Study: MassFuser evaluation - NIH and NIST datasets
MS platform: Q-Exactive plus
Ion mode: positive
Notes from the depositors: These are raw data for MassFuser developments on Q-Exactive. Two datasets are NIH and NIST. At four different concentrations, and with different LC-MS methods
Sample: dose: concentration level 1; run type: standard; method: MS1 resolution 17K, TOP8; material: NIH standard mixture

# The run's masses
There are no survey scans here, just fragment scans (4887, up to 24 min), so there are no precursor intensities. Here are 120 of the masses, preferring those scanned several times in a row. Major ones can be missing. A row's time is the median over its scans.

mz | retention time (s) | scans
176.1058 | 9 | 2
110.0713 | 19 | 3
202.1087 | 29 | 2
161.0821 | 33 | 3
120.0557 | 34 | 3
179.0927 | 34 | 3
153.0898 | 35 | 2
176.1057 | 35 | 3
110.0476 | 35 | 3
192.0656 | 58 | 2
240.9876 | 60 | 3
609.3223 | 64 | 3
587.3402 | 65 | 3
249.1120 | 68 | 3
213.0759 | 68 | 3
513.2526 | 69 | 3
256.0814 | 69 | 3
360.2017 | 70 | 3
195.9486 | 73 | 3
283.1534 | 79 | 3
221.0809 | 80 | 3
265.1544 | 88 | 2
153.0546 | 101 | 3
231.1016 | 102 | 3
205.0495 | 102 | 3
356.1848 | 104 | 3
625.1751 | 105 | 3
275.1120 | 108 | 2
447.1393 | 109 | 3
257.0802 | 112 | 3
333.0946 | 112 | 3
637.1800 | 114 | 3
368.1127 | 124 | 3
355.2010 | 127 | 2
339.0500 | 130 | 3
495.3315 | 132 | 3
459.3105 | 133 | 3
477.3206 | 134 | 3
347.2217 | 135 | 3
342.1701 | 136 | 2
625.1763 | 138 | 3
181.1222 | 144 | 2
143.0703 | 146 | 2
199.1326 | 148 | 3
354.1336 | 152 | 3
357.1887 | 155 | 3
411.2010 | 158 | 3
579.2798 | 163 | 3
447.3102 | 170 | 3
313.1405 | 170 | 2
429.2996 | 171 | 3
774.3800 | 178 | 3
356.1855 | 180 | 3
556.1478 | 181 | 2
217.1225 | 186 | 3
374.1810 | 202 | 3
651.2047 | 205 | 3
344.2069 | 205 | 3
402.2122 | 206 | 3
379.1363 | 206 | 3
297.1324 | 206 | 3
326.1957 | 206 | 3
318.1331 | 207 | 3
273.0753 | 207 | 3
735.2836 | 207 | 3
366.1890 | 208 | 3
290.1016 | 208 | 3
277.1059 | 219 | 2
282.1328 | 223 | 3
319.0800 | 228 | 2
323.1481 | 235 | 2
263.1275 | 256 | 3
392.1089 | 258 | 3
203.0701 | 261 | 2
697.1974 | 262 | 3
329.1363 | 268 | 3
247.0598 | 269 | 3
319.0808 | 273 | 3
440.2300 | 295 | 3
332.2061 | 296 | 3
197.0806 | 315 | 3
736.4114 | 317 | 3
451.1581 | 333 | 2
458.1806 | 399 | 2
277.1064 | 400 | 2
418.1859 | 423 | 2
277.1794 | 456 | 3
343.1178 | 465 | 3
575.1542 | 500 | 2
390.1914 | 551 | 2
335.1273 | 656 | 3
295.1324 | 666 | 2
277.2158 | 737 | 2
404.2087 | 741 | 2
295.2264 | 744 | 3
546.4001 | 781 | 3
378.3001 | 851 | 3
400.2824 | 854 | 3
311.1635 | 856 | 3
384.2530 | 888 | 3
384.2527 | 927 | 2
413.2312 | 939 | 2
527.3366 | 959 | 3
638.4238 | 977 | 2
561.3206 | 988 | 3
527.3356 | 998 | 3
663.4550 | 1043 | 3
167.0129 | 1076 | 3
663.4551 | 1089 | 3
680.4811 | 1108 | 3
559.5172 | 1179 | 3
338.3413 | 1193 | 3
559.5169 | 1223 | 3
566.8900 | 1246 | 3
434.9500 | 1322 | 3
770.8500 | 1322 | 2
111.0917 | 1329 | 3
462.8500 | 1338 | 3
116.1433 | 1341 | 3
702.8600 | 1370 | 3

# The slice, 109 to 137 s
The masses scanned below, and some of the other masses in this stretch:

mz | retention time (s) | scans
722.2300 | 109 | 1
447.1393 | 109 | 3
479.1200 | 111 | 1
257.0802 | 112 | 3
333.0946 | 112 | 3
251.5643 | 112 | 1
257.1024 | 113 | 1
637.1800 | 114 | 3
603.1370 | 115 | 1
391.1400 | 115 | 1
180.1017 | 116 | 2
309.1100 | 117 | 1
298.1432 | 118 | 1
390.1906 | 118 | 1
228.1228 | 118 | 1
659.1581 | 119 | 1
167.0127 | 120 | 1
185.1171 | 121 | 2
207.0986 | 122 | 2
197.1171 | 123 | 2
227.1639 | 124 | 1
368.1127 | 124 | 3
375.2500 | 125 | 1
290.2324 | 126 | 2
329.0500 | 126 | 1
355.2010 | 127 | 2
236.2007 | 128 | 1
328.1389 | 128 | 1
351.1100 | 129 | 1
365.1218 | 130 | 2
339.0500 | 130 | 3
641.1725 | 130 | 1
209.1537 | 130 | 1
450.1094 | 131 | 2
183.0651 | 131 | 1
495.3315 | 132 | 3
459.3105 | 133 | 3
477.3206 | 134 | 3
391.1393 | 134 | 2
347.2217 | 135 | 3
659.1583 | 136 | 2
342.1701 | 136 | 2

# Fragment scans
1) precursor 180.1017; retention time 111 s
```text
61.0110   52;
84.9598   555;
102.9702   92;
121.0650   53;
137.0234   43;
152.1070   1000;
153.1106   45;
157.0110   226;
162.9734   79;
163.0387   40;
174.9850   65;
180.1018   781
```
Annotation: Mass differences fit CO to 152.1070. Fragments: 152.1070 C9H14NO+, 121.0650 C8H9O+. [M+H]+ of C10H13NO2; best candidate, uncertain: fusaric acid, CCCCc1ccc(C(=O)O)nc1.
Structure candidates for C10H13NO2 [M+H]+, most likely first: fusaric acid, CCCCc1ccc(C(=O)O)nc1 54% | not listed 46%

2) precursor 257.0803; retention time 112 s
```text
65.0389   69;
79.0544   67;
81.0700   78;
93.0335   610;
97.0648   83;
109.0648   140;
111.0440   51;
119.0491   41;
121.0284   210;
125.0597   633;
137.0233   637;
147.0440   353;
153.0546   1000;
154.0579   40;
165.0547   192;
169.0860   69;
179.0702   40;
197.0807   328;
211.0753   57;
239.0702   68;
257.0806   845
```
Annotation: Best ion formula, uncertain: C15H13O4+. This scan alone may not settle the call.

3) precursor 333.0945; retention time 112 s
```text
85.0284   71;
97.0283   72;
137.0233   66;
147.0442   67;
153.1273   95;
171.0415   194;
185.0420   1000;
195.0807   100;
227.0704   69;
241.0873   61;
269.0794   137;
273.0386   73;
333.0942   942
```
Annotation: Mass differences fit CH2O2 + H2O to 269.0794, C6H10O5 to 171.0415. Assigned product ions: 269.0794 C14H14NaO4+, 195.0807 C14H11O+, 185.0420 C6H10NaO5+, 171.0415 C9H8NaO2+, 97.0283 C5H5O2+, 85.0284 C4H5O2+. Tentatively 1-O-trans-cinnamoyl-beta-D-glucopyranose, O=C(C=Cc1ccccc1)OC1OC(CO)C(O)C(O)C1O or a related isomer (C15H18O7, [M+Na]+).

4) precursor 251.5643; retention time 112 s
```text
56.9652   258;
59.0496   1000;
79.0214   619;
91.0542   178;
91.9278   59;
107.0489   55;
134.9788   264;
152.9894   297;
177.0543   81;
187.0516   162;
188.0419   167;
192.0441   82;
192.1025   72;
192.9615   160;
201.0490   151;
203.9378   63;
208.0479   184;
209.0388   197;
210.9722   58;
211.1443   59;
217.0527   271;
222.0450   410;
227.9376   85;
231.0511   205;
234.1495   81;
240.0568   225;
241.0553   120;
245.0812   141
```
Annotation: Formula: undetermined. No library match.

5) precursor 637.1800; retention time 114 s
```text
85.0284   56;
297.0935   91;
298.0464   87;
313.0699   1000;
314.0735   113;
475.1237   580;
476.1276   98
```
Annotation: Level 2: Germanasim E | C29H32O16 | [M+H]+ | COc1c2c(cc3occ(-c4ccc(OC5OC(COC6OC(CO)C(O)C(O)C6O)C(O)C(O)C5O)cc4)c(=O)c13)OCO2 No standard was run, so an isomer is possible.

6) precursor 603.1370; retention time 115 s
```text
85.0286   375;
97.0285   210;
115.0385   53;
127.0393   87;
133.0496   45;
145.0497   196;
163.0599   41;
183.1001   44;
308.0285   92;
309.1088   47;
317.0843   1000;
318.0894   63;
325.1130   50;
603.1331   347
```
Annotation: Low-mass fragments fit 127.0393 C6H7O3+, 115.0385 C5H7O3+, 97.0285 C5H5O2+, 85.0286 C4H5O2+. Formula: undetermined. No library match.

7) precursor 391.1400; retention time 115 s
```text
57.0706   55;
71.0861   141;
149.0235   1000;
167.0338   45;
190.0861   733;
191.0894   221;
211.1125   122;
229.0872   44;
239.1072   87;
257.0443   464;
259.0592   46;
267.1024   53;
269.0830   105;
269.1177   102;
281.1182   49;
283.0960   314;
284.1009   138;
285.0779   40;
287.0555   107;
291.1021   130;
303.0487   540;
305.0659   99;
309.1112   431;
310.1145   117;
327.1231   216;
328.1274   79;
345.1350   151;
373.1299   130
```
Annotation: Mass differences fit H2O to 373.1299, CH2O2 to 345.1350, CH2O2 + H2O to 327.1231. Low-mass fragments fit 71.0861 C5H11+, 57.0706 C4H9+. Formula: undetermined. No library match.

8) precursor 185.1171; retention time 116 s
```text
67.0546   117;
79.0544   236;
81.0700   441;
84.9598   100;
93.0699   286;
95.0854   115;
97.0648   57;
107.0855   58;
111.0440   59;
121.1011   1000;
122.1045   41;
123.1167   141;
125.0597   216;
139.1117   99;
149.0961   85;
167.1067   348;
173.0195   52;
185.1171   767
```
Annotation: Level 3: related to the [M+H]+ ion of Loliolide, CC1(C)CC(O)CC2(C)OC(=O)C=C12, with -C (-12.0000 Da). (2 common, 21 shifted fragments) Ion C10H17O3+, neutral C10H16O3. The link is tentative.

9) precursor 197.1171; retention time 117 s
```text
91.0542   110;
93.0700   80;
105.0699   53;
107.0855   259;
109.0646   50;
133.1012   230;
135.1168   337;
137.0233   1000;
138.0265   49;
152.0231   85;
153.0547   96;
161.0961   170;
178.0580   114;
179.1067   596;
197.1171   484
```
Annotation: Mass differences fit H2O to 179.1067, 2 H2O to 161.0961, CH2O2 + H2O to 133.1012. Likely Loliolide, CC1(C)CC(O)CC2(C)OC(=O)C=C12 (C11H16O3, [M+H]+). Likely class: Benzofurans.
Structure candidates for C11H16O3 [M+H]+, most likely first: Loliolide, CC1(C)CC(O)CC2(C)OC(=O)C=C12 78% | not listed 22%

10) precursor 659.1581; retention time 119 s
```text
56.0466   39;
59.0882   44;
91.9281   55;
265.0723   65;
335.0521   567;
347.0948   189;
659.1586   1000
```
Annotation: Mass differences fit C12H20O10 to 335.0521. Tentatively Germanasim E, COc1c2c(cc3occ(-c4ccc(OC5OC(COC6OC(CO)C(O)C(O)C6O)C(O)C(O)C5O)cc4)c(=O)c13)OCO2 or a related isomer (C29H32O16, [M+Na]+).
Structure candidates for C29H32O16 [M+Na]+, most likely first: Germanasim E, COc1c2c(cc3occ(-c4ccc(OC5OC(COC6OC(CO)C(O)C(O)C6O)C(O)C(O)C5O)cc4)c(=O)c13)OCO2 11% | CC(=O)Oc1cc(OC2OC(CO)C(OC3OC(CO)C(O)C(O)C3O)C(O)C2O)cc2oc(-c3ccc(O)cc3)cc(=O)c12 3% | not listed 86%

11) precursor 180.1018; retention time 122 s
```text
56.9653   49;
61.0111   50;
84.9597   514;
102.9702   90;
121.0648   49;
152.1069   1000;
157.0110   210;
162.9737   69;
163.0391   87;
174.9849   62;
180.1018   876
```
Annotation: Mass differences fit CO to 152.1069. Fragments: 152.1069 C9H14NO+, 121.0648 C8H9O+. [M+H]+ of C10H13NO2; best candidate, uncertain: fusaric acid, CCCCc1ccc(C(=O)O)nc1.
Structure candidates for C10H13NO2 [M+H]+, most likely first: fusaric acid, CCCCc1ccc(C(=O)O)nc1 54% | not listed 46%

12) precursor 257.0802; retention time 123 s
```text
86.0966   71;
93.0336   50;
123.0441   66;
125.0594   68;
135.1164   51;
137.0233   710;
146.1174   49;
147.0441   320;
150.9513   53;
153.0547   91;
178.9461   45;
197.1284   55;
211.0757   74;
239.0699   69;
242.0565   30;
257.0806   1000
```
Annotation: [M+H]+ of C15H12O4. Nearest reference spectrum isoliquiritigenin, O=C(C=Cc1ccc(O)cc1)c1ccc(O)cc1O; the fit is partial, so an isomer is as likely. Alternative with the same formula: Liquiritigenin (O=C1CC(c2ccc(O)cc2)Oc2cc(O)ccc21).

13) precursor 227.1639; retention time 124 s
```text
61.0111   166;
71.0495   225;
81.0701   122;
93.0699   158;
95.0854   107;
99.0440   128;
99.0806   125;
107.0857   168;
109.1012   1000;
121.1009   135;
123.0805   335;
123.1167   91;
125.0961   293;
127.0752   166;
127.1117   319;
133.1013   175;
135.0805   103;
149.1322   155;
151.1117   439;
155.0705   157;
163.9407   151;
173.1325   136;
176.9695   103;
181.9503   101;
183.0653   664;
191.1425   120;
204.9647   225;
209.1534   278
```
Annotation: Mass differences fit H2O to 209.1534, 2 H2O to 191.1425, 3 H2O to 173.1325. Ion C13H23O3+, likely [M+H]+ of C13H22O3; structure open.

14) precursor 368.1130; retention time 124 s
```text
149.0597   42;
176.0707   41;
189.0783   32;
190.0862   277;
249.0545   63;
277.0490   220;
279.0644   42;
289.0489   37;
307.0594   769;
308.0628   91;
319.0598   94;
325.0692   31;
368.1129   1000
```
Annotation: Assigned ions: 307.0594 C18H11O5+, 277.0490 C17H9O4+, 190.0862 C11H12NO2+. Neutral formula C20H17NO6 ([M+H]+); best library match Bicuculline, SMILES CN1CCc2cc3c(cc2C1C1OC(=O)c2c1ccc1c2OCO1)OCO3. (Phthalide isoquinolines)

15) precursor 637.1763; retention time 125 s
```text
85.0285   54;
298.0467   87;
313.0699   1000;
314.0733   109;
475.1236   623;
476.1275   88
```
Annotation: Assigned ions: 475.1236 C23H23O11+, 313.0699 C17H13O6+. [M+H]+, C29H32O16, c1(OC)c2c(cc3occ(-c4ccc(OC5OC(COC6OC(CO)C(O)C(O)C6O)C(O)C(O)C5O)cc4)c(=O)c13)OCO2, Germanasim E [level 2] No standard was run, so an isomer is possible.

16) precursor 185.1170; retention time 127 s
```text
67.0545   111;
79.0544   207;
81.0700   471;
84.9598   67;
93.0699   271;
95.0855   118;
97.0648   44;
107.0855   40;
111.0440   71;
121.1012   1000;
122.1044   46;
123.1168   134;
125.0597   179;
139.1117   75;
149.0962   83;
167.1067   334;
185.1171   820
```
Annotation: Assigned product ions: 167.1067 C10H15O2+, 121.1012 C9H13+, 93.0699 C7H9+, 81.0700 C6H9+. Ion formula C10H17O3+; adduct and structure open.

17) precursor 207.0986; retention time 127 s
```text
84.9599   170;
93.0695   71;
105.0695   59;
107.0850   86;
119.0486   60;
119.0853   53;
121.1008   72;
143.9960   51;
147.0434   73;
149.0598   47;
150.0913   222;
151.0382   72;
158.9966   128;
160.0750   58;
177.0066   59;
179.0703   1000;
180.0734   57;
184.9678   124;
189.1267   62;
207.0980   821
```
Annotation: Appears at about the same time as scan 8, and together they fit one molecule, C10H16O3, as [M+H]+ there and [M+Na]+ here. The ion is then C10H16NaO3+.

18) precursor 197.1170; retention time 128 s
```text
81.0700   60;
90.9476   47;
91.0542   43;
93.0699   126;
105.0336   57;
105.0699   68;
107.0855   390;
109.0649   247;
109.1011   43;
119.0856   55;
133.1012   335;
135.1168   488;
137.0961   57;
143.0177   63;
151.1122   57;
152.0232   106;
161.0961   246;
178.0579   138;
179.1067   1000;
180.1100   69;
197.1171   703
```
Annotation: The precursor loses H2O (water) to 179.1067. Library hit: Loliolide; C11H16O3; [M+H]+; C1C(O)CC(C)(C)C2=CC(=O)OC12C. (Benzofurans)

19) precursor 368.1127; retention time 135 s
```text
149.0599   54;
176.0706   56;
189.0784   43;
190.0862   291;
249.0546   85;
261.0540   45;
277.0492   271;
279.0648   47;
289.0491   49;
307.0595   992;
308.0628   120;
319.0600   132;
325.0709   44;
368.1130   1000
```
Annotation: Fragment formulas: 319.0600 C19H11O5+, 307.0595 C18H11O5+, 277.0492 C17H9O4+, 190.0862 C11H12NO2+. Putatively Bicuculline (C20H17NO6, [M+H]+): CN1CCc2cc3c(cc2C1C1OC(=O)c2c1ccc1c2OCO1)OCO3

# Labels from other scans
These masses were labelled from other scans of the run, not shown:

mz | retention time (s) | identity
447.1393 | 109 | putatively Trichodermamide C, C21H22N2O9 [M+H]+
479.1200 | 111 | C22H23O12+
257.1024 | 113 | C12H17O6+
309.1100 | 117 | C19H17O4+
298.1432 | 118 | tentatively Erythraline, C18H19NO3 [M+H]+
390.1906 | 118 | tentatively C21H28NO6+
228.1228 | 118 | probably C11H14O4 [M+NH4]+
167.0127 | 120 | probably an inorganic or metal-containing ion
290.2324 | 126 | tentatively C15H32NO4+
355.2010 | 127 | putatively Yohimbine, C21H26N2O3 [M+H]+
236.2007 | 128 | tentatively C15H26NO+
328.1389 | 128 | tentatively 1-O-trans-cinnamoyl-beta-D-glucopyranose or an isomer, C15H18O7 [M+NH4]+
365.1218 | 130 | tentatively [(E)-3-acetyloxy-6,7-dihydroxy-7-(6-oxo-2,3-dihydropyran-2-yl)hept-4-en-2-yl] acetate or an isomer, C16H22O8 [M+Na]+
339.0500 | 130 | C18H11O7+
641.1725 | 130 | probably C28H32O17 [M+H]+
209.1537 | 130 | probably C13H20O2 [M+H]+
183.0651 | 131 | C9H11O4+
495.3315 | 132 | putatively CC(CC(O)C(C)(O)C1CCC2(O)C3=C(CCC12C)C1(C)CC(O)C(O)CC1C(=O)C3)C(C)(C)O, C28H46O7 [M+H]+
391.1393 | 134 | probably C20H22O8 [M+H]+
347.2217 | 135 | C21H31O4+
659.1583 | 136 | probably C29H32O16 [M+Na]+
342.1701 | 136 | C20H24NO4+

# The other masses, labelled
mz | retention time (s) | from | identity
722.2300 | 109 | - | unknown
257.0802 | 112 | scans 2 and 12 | tentatively isoliquiritigenin or an isomer, C15H12O4 [M+H]+
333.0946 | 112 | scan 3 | tentatively 1-O-trans-cinnamoyl-beta-D-glucopyranose or an isomer, C15H18O7 [M+Na]+
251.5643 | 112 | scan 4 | unknown
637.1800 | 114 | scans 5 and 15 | putatively Germanasim E or an isomer, C29H32O16 [M+H]+
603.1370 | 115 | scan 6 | unknown
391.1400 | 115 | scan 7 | unknown
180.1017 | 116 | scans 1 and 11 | tentatively fusaric acid, C10H13NO2 [M+H]+
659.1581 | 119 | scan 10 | tentatively Germanasim E or an isomer, C29H32O16 [M+Na]+
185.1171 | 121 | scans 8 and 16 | probably C10H16O3 [M+H]+
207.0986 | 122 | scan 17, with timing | probably [M+Na]+ of the molecule that gives 185.1171 (C10H16O3)
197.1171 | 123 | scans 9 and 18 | likely Loliolide, C11H16O3 [M+H]+
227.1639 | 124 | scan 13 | probably C13H22O3 [M+H]+
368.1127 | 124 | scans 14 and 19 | putatively Bicuculline, C20H17NO6 [M+H]+
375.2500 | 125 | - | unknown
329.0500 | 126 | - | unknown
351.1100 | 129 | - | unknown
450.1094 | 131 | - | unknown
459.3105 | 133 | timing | probably [M+H-2H2O]+ of the molecule that gives 495.3315 (C28H46O7)
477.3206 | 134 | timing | probably [M+H-H2O]+ of the molecule that gives 495.3315 (C28H46O7)

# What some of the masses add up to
- At 121 s, 2 masses probably come from one molecule, C10H16O3: 185.1171 [M+H]+ and 207.0986 [M+Na]+.
- At 132 s, 3 masses probably come from one molecule, putatively CC(CC(O)C(C)(O)C1CCC2(O)C3=C(CCC12C)C1(C)CC(O)C(O)CC1C(=O)C3)C(C)(C)O (C28H46O7): 495.3315 [M+H]+, 477.3206 [M+H-H2O]+ and 459.3105 [M+H-2H2O]+.